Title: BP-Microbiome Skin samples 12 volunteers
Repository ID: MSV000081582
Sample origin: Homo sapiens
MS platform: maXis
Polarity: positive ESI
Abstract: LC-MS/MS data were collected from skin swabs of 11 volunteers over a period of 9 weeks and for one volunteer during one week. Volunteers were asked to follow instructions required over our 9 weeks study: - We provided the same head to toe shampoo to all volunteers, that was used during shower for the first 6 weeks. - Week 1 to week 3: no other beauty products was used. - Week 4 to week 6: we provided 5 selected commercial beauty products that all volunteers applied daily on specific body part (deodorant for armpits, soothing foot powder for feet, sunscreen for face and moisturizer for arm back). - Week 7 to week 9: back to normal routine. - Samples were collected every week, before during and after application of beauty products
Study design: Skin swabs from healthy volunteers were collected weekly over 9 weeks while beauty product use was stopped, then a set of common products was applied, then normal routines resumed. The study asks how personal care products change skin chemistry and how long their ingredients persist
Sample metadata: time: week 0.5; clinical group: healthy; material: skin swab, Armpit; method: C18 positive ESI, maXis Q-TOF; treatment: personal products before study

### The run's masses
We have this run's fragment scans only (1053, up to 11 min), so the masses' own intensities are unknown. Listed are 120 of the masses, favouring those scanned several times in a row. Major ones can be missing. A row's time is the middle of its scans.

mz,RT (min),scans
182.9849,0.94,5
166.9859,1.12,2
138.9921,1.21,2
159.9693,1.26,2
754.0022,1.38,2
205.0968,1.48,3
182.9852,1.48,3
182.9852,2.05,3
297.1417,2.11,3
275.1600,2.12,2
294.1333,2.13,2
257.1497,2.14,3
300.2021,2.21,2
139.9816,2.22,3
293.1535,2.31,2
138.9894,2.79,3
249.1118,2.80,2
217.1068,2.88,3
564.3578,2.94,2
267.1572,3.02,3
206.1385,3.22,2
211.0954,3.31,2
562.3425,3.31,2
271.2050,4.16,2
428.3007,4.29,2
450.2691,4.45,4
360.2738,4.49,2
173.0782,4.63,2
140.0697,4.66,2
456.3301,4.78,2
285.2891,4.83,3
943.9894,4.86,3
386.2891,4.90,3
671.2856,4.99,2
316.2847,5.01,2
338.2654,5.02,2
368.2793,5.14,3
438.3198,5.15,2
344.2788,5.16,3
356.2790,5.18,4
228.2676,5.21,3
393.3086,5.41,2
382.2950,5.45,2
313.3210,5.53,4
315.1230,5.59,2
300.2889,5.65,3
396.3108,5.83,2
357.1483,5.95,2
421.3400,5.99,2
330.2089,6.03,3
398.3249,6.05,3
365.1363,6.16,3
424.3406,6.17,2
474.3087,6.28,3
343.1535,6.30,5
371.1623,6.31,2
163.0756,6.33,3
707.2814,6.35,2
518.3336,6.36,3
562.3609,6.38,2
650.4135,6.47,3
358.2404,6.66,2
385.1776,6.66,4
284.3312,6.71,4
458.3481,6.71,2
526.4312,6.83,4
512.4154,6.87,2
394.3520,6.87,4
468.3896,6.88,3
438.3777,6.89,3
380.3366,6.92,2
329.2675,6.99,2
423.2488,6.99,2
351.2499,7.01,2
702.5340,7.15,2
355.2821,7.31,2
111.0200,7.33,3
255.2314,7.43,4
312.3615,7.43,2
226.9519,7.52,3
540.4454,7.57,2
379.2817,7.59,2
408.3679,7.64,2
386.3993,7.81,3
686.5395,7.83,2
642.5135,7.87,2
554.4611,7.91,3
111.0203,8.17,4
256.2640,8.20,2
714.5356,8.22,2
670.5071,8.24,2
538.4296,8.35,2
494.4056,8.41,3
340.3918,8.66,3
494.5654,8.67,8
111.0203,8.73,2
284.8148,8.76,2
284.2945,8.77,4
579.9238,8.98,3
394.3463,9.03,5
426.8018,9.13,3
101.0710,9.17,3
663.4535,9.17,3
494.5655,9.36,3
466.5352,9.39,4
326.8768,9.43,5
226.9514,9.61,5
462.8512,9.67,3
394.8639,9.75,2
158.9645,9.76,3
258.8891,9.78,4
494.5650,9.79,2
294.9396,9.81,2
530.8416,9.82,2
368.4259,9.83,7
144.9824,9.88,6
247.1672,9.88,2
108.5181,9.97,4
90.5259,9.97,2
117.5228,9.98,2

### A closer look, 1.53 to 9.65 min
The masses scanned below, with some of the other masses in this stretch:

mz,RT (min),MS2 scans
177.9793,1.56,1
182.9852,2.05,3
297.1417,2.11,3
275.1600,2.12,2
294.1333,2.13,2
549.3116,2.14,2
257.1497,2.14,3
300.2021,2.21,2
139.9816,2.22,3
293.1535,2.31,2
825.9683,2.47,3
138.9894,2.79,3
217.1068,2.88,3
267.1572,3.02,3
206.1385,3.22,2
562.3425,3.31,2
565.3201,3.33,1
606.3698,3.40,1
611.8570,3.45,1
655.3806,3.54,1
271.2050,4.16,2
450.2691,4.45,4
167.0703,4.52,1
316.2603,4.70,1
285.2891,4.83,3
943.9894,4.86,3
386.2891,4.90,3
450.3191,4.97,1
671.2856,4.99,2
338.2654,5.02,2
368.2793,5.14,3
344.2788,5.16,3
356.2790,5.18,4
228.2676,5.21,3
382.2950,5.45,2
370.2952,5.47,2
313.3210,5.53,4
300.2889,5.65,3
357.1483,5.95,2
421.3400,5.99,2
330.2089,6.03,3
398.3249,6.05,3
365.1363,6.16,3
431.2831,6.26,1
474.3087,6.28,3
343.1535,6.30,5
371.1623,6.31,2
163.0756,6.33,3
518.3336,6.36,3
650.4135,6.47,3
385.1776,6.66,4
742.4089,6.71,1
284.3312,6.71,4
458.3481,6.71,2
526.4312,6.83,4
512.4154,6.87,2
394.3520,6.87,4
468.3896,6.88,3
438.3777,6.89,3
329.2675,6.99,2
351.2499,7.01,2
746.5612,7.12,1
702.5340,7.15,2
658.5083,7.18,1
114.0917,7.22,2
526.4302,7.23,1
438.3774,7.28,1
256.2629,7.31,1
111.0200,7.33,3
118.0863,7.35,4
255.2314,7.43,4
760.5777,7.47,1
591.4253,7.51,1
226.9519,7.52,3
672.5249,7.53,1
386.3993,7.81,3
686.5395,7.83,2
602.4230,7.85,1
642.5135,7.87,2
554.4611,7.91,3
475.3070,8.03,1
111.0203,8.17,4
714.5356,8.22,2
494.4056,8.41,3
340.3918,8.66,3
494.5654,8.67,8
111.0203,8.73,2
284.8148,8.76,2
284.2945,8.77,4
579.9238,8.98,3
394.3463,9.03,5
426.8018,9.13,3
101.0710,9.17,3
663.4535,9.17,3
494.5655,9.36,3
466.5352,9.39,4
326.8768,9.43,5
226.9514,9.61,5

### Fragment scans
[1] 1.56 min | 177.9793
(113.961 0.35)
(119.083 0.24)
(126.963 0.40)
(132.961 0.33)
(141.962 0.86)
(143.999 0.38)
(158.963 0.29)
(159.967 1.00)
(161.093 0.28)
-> Tentative composition C4H4NO5S+. This ion alone may not settle the call. Much of the strong signal is not assigned to this ion.

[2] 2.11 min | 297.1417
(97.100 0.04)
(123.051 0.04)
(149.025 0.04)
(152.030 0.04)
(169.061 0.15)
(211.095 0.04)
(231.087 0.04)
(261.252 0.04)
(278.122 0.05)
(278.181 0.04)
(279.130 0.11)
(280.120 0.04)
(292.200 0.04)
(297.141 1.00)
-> Composition C12H22N2NaO5+; not identified further. Estimated probability 0.92.
Peak assignments:
97.100 C7H13+
152.030 C5H7NNaO3+ (loss of C7H15NO2)
279.130 C12H20N2NaO4+ (loss of H2O)
297.141 C12H22N2NaO5+ precursor

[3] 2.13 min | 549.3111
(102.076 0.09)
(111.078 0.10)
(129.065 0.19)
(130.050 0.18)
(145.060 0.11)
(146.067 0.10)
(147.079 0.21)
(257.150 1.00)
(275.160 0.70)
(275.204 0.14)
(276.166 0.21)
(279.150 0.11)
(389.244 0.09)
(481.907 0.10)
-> Composition C24H45N4O10+; not identified further. Estimated probability 0.96.
Peak assignments:
129.065 C5H9N2O2+
130.050 C5H8NO3+
145.060 C5H9N2O3+
257.150 C12H21N2O4+
275.160 C12H23N2O5+
279.150 C18H19N2O+
389.244 C22H33N2O4+

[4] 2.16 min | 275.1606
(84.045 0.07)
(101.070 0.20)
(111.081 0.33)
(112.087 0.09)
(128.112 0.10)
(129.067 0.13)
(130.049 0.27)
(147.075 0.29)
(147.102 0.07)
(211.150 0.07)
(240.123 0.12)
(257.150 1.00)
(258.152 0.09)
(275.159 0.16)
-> Composition C12H23N2O5+; not identified further. Estimated probability 0.99.
Peak assignments:
84.045 C4H6NO+ (loss of C8H17NO4)
101.070 C4H9N2O+ (loss of C8H14O4)
111.081 C7H11O+ (loss of C5H12N2O4)
129.067 C5H9N2O2+ (loss of C7H14O3)
130.049 C5H8NO3+ (loss of C7H15NO2)
147.102 C7H15O3+ (loss of C5H8N2O2)
240.123 C12H18NO4+ (loss of H2O + NH3)
257.150 C12H21N2O4+ (loss of H2O)
275.159 C12H23N2O5+ precursor

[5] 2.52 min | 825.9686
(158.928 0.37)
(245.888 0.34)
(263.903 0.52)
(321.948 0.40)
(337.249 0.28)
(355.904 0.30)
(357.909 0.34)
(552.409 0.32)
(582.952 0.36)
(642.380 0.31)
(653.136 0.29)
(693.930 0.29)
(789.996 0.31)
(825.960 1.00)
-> Neutral losses: HCl to 789.996, C5H8O4 to 693.930.

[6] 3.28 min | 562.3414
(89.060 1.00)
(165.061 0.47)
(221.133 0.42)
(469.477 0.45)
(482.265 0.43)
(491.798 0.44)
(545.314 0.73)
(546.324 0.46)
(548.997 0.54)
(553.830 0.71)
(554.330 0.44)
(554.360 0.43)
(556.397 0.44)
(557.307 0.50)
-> Neutral losses: NH3 to 545.314. Fragments with one fitting formula: 89.060 C4H9O2+.

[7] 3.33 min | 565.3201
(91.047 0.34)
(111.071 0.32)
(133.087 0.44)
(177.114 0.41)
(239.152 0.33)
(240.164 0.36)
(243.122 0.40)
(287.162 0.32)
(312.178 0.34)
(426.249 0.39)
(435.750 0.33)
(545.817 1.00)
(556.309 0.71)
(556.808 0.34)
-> Not annotated.

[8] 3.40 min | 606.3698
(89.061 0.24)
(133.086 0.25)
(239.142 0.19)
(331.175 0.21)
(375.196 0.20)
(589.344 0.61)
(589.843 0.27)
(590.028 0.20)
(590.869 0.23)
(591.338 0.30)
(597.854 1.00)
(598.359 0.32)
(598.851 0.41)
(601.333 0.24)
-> Neutral losses: NH3 to 589.344. Fragments with one fitting formula: 89.061 C4H9O2+.

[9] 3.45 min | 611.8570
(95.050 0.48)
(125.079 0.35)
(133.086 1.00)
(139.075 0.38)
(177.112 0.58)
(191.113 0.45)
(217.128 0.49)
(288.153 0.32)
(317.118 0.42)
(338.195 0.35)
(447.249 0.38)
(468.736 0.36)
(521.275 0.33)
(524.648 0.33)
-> Fragments with one fitting formula: 95.050 C6H7O+.

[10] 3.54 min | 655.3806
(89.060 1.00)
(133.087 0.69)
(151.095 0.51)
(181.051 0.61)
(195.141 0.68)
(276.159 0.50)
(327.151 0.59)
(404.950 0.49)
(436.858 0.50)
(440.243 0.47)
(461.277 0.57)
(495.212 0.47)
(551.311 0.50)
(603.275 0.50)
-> Fragments with one fitting formula: 89.060 C4H9O2+.

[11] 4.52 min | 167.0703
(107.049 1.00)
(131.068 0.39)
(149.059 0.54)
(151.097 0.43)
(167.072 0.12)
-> Likely formula C9H10O3 ([M+H]+, ion C9H11O3+). Estimated probability 0.92.
Peak assignments:
107.049 C7H7O+ (loss of C2H4O2)
149.059 C9H9O2+ (loss of H2O)
167.072 C9H11O3+ precursor
Ranked candidates for C9H10O3 [M+H]+:
4-acetoxybenzyl alcohol, CC(=O)Oc1ccc(CO)cc1 (0.18)
3-(4-hydroxyphenyl)propionic acid, O=C(O)CCc1ccc(O)cc1 (0.11)
(4-oxocyclohepta-2,5-dien-1-yl) acetate, CC(=O)OC1C=CC(=O)C=CC1 (0.07)
not listed (0.64)

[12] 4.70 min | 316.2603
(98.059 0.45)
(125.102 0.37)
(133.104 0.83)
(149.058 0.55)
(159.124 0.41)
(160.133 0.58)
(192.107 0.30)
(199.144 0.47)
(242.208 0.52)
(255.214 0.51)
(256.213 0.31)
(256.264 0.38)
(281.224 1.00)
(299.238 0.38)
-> Neutral losses: H2O + NH3 to 281.224.

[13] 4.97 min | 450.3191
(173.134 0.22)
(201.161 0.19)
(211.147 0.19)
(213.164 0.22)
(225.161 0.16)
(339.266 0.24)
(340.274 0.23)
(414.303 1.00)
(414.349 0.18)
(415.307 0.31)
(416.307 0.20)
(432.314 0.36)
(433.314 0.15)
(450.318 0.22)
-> glycodeoxycholic acid, CC(CCC(=O)NCC(=O)O)C1CCC2C3CCC4CC(O)CCC4(C)C3CC(O)C12C or a close isomer (C26H43NO5, [M+H]+). Estimated probability 0.94.
Peak assignments:
173.134 C13H17+
211.147 C16H19+
213.164 C16H21+
339.266 C24H35O+
414.303 C26H40NO3+ (loss of 2 H2O)
432.314 C26H42NO4+ (loss of H2O)
450.318 C26H44NO5+ precursor
Ranked candidates for C26H43NO5 [M+H]+:
glycodeoxycholic acid, CC(CCC(=O)NCC(=O)O)C1CCC2C3CCC4CC(O)CCC4(C)C3CC(O)C12C (0.45)
Glycoursodeoxycholic acid, CC(CCC(=O)NCC(=O)O)C1CCC2C3C(O)CC4CC(O)CCC4(C)C3CCC12C (0.09)
CC(CCC(=O)NCC(=O)O)C1CCC2C3C(O)CC4CCCCC4(C)C3CC(O)C12C (in silico) (0.03)
not listed (0.43)

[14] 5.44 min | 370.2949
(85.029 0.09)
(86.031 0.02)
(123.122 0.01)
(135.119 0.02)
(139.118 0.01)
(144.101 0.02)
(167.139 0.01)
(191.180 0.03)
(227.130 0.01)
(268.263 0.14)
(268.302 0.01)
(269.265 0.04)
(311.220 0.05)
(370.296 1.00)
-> Lipid: CAR 14:1 (C21H39NO4, [M+H]+).
Peak assignments:
85.029 C4H5O2+
144.101 C7H14NO2+
191.180 C14H23+ (loss of C7H17NO4)
268.263 C17H34NO+ (loss of C4H6O3)
311.220 C18H31O4+ (loss of C3H9N)
370.296 C21H40NO4+ precursor

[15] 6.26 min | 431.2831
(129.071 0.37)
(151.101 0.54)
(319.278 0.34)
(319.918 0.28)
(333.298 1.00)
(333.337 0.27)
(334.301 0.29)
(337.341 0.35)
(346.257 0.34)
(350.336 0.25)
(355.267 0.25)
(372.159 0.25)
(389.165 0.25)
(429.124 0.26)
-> Fragments with one fitting formula: 129.071 C10H9+.

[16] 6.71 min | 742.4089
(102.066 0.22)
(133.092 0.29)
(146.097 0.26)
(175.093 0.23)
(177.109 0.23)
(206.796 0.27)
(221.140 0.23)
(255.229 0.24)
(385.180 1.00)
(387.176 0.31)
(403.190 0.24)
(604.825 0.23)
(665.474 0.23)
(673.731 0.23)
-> Fragments with one fitting formula: 146.097 C10H12N+.

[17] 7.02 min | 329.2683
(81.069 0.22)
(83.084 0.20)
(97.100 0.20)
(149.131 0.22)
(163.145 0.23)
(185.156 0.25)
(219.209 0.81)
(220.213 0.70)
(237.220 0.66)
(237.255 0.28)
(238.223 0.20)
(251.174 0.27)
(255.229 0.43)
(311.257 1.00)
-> Tentatively the lipid MG 16:1 (C19H36O4, [M+H]+). Much of the strong signal is not assigned to this ion.

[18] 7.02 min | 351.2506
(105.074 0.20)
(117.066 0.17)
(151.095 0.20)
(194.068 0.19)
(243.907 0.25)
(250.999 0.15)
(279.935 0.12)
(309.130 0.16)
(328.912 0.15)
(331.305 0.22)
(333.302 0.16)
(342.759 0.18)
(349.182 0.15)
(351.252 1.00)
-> Elutes with scan 17, and together they fit one molecule, C19H36O4, as [M+H]+ there and [M+Na]+ here. So this ion is probably C19H36NaO4+.

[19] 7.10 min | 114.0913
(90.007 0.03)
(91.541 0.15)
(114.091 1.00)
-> Tentative composition C6H12NO+. This scan alone may not settle the call.

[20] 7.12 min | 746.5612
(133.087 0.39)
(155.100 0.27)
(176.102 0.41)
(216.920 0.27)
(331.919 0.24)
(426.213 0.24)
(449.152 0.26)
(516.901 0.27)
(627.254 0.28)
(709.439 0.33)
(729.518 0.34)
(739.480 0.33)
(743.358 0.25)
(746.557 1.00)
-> Composition C37H80NO13+; not identified further. This scan alone may not settle the call. Much of the strong signal is not assigned to this ion.

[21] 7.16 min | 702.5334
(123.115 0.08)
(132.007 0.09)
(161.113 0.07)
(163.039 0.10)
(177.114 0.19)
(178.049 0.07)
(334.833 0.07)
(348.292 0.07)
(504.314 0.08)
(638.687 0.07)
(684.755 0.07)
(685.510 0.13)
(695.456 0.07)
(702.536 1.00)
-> Tentative composition C35H76NO12+. This scan alone may not settle the call.

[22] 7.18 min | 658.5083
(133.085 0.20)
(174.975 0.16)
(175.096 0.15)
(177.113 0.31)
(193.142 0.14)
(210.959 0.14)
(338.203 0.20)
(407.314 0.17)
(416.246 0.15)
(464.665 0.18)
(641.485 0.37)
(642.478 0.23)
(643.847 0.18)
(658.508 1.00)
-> Tentative composition C33H72NO11+. This scan alone may not settle the call.

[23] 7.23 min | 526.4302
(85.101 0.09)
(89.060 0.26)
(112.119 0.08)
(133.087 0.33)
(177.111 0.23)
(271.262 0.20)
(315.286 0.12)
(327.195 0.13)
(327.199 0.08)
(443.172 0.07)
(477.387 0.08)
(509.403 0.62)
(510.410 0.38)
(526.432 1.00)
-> Likely formula C27H56O8 ([M+NH4]+, ion C27H60NO8+). This scan alone may not settle the call. Estimated probability 0.85.
Peak assignments:
85.101 C6H13+
271.262 C17H35O2+
327.199 C14H31O8+ (loss of C13H29N)
509.403 C27H57O8+ (loss of NH3)
526.432 C27H60NO8+ precursor
Ranked candidates for C27H56O8 [M+NH4]+:
CCCCCCCCCCCCCOCCOCCOCCOCCOCCOCCOCCO (0.18)
CC(C)CCCCCCCCCCOCCOCCOCCOCCOCCOCCOCCO (0.13)
not listed (0.69)

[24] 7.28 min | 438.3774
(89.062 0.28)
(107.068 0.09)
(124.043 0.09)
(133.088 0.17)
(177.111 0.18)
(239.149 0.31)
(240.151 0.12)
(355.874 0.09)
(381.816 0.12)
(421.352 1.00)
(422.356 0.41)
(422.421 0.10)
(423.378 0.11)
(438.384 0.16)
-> Tentative composition C23H52NO6+. This ion alone may not settle the call. Estimated probability 0.80.
Peak assignments:
239.149 C10H23O6+ (loss of C13H29N)
421.352 C23H49O6+ (loss of NH3)

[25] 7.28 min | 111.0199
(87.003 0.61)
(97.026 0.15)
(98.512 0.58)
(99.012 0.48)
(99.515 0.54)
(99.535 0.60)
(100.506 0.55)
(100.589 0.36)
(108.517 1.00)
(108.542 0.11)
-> Tentative composition C2H8O3P+. This scan alone may not settle the call. Much of the strong signal is not assigned to this ion.

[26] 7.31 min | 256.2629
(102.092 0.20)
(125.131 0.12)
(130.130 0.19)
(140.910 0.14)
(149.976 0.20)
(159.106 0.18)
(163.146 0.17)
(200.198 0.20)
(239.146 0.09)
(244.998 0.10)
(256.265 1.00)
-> Tentative composition C16H34NO+. This scan alone may not settle the call.

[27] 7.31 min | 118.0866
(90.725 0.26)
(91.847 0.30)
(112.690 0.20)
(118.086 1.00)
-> Composition C5H12NO2+; not identified further. This scan alone may not settle the call.

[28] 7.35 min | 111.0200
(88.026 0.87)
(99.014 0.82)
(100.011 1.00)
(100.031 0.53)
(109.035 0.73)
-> Tentative composition C2H8O3P+. This scan alone may not settle the call. Much of the strong signal is not assigned to this ion.

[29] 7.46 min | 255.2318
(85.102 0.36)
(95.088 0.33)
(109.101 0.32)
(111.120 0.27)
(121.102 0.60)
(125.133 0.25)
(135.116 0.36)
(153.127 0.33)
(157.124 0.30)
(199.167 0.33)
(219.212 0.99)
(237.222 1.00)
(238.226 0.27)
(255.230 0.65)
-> Formula candidates: C16H31O2+ 0.91. If C16H31O2+: assigned product ions: 237.222 C16H29O+, 219.212 C16H27+, 153.127 C10H17O+, 135.116 C10H15+, 125.133 C9H17+, 121.102 C9H13+, 109.101 C8H13+, 85.102 C6H13+. Neutral losses: H2O to 237.222, 2 H2O to 219.212.

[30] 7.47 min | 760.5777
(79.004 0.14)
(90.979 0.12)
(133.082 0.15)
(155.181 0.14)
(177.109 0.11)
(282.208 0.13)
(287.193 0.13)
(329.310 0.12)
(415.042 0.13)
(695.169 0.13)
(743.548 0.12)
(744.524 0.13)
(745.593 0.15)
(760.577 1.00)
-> Tentative composition C38H82NO13+. This scan alone may not settle the call.

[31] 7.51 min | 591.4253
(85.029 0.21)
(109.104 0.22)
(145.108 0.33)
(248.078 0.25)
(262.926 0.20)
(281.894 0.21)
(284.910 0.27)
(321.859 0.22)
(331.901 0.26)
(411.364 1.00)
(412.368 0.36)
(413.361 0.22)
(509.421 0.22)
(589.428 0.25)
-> Tentative composition C35H59O7+.

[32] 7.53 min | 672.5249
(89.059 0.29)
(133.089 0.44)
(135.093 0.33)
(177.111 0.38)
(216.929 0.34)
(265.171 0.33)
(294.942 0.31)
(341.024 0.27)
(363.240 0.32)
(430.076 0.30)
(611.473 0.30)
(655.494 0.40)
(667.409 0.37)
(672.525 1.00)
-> Tentative composition C34H74NO11+. This scan alone may not settle the call.

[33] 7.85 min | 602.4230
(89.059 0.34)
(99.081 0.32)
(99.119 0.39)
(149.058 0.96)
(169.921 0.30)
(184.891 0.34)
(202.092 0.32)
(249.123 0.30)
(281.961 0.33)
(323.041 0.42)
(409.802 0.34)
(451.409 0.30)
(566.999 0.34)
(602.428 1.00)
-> Fragments with one fitting formula: 99.081 C6H11O+, 89.059 C4H9O2+.

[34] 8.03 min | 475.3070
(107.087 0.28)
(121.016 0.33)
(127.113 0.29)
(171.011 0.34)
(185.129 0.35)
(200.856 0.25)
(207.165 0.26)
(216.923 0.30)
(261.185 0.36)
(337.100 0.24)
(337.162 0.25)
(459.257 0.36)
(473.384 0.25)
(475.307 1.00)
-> Tentative composition C26H44NaO6+. This ion alone may not settle the call. Much of the strong signal is not assigned to this ion.

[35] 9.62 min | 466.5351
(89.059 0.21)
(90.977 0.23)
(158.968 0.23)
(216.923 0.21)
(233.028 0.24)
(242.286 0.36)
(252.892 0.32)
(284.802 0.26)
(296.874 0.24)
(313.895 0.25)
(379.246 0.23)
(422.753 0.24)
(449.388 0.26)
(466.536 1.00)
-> Tentative composition C32H68N+. Much of the strong signal is not assigned to this ion.

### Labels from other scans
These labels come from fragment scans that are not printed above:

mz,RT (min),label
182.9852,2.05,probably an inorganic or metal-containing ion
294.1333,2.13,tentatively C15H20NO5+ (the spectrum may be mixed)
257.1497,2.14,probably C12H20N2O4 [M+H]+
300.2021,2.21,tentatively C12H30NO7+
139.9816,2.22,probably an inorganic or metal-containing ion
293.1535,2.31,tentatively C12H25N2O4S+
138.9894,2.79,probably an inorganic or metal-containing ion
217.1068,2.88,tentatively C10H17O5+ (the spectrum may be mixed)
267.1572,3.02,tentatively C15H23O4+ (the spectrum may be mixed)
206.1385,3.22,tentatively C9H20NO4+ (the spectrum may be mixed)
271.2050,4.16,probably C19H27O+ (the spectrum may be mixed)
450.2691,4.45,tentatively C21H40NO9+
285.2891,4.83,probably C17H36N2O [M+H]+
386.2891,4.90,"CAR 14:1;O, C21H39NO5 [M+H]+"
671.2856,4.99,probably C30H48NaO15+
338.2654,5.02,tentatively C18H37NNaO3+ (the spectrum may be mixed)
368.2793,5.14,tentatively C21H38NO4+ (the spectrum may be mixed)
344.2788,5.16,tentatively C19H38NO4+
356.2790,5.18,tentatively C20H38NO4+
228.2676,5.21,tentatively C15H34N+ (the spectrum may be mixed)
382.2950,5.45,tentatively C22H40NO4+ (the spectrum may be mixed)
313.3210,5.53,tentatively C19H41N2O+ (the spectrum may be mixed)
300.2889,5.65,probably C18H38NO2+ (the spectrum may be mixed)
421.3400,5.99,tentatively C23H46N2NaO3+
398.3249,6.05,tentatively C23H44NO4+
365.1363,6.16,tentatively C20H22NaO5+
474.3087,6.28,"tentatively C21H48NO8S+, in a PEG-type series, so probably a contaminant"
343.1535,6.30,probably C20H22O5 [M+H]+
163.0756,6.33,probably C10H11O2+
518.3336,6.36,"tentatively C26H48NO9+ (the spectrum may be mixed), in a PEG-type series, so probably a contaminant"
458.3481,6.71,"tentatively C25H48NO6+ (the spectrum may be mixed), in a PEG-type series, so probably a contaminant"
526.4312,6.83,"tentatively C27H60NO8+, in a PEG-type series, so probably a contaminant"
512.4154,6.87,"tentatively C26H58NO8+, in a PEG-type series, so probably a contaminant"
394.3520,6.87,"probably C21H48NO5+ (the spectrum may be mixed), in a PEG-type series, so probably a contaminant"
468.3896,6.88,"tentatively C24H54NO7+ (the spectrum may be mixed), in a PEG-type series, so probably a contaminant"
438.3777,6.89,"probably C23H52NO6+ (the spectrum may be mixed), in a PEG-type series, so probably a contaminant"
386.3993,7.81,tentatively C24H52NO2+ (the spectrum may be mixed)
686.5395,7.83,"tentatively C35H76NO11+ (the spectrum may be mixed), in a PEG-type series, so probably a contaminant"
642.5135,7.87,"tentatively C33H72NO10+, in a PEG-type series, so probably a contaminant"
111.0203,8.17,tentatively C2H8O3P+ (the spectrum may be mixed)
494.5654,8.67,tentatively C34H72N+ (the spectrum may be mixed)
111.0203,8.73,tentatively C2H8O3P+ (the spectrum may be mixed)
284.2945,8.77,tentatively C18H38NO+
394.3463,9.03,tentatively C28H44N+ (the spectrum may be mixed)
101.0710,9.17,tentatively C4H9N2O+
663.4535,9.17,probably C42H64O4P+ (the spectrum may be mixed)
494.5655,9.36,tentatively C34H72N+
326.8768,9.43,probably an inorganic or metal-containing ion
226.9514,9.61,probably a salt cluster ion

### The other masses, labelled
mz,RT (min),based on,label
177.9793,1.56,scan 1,tentatively C4H4NO5S+ (the spectrum may be mixed)
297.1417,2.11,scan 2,C12H22N2NaO5+
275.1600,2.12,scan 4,C12H23N2O5+
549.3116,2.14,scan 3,C24H45N4O10+
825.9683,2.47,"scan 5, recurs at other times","no label (perhaps background, or a peak's tail)"
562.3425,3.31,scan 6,no label
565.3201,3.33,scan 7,no label
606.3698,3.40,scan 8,no label
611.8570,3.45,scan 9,no label
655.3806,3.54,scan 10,no label
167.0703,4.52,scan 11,probably C9H10O3 [M+H]+
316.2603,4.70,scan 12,no label
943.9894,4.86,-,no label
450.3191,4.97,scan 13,"glycodeoxycholic acid or an isomer, C26H43NO5 [M+H]+"
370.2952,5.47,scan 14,"CAR 14:1, C21H39NO4 [M+H]+"
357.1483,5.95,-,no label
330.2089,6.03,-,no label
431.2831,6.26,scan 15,no label
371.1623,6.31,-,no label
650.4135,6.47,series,"probably a PEG-type polymer or detergent, in a series with steps of C2H4O"
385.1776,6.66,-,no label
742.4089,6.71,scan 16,no label
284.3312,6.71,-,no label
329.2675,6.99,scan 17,"tentatively MG 16:1, C19H36O4 [M+H]+ (the spectrum may be mixed)"
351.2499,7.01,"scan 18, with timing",probably [M+Na]+ of the molecule that gives 329.2675 (tentatively MG 16:1)
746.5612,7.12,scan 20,probably C37H80NO13+ (the spectrum may be mixed)
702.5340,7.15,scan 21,tentatively C35H76NO12+
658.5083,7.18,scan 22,tentatively C33H72NO11+
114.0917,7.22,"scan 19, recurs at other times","tentatively C6H12NO+ (perhaps background, or a peak's tail)"
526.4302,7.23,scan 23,probably C27H56O8 [M+NH4]+
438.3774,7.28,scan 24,tentatively C23H52NO6+
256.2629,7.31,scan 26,tentatively C16H34NO+
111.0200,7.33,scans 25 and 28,tentatively C2H8O3P+ (the spectrum may be mixed)
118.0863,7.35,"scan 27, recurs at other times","probably C5H12NO2+ (perhaps background, or a peak's tail)"
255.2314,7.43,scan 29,no label
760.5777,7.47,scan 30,tentatively C38H82NO13+
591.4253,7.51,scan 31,tentatively C35H59O7+
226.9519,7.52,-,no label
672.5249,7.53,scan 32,tentatively C34H74NO11+
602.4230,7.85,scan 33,no label
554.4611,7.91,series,"probably a PEG-type polymer or detergent, in a series with steps of C2H4O"
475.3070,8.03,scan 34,tentatively C26H44NaO6+ (the spectrum may be mixed)
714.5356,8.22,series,"probably a PEG-type polymer or detergent, in a series with steps of C2H4O"
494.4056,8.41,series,"probably a PEG-type polymer or detergent, in a series with steps of C2H4O"
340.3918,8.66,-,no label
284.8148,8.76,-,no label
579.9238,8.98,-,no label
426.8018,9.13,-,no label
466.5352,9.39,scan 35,tentatively C32H68N+ (the spectrum may be mixed)

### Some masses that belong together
- At 6.99 min, 2 masses probably come from one molecule, tentatively MG 16:1 (C19H36O4): 329.2675 [M+H]+ and 351.2499 [M+Na]+.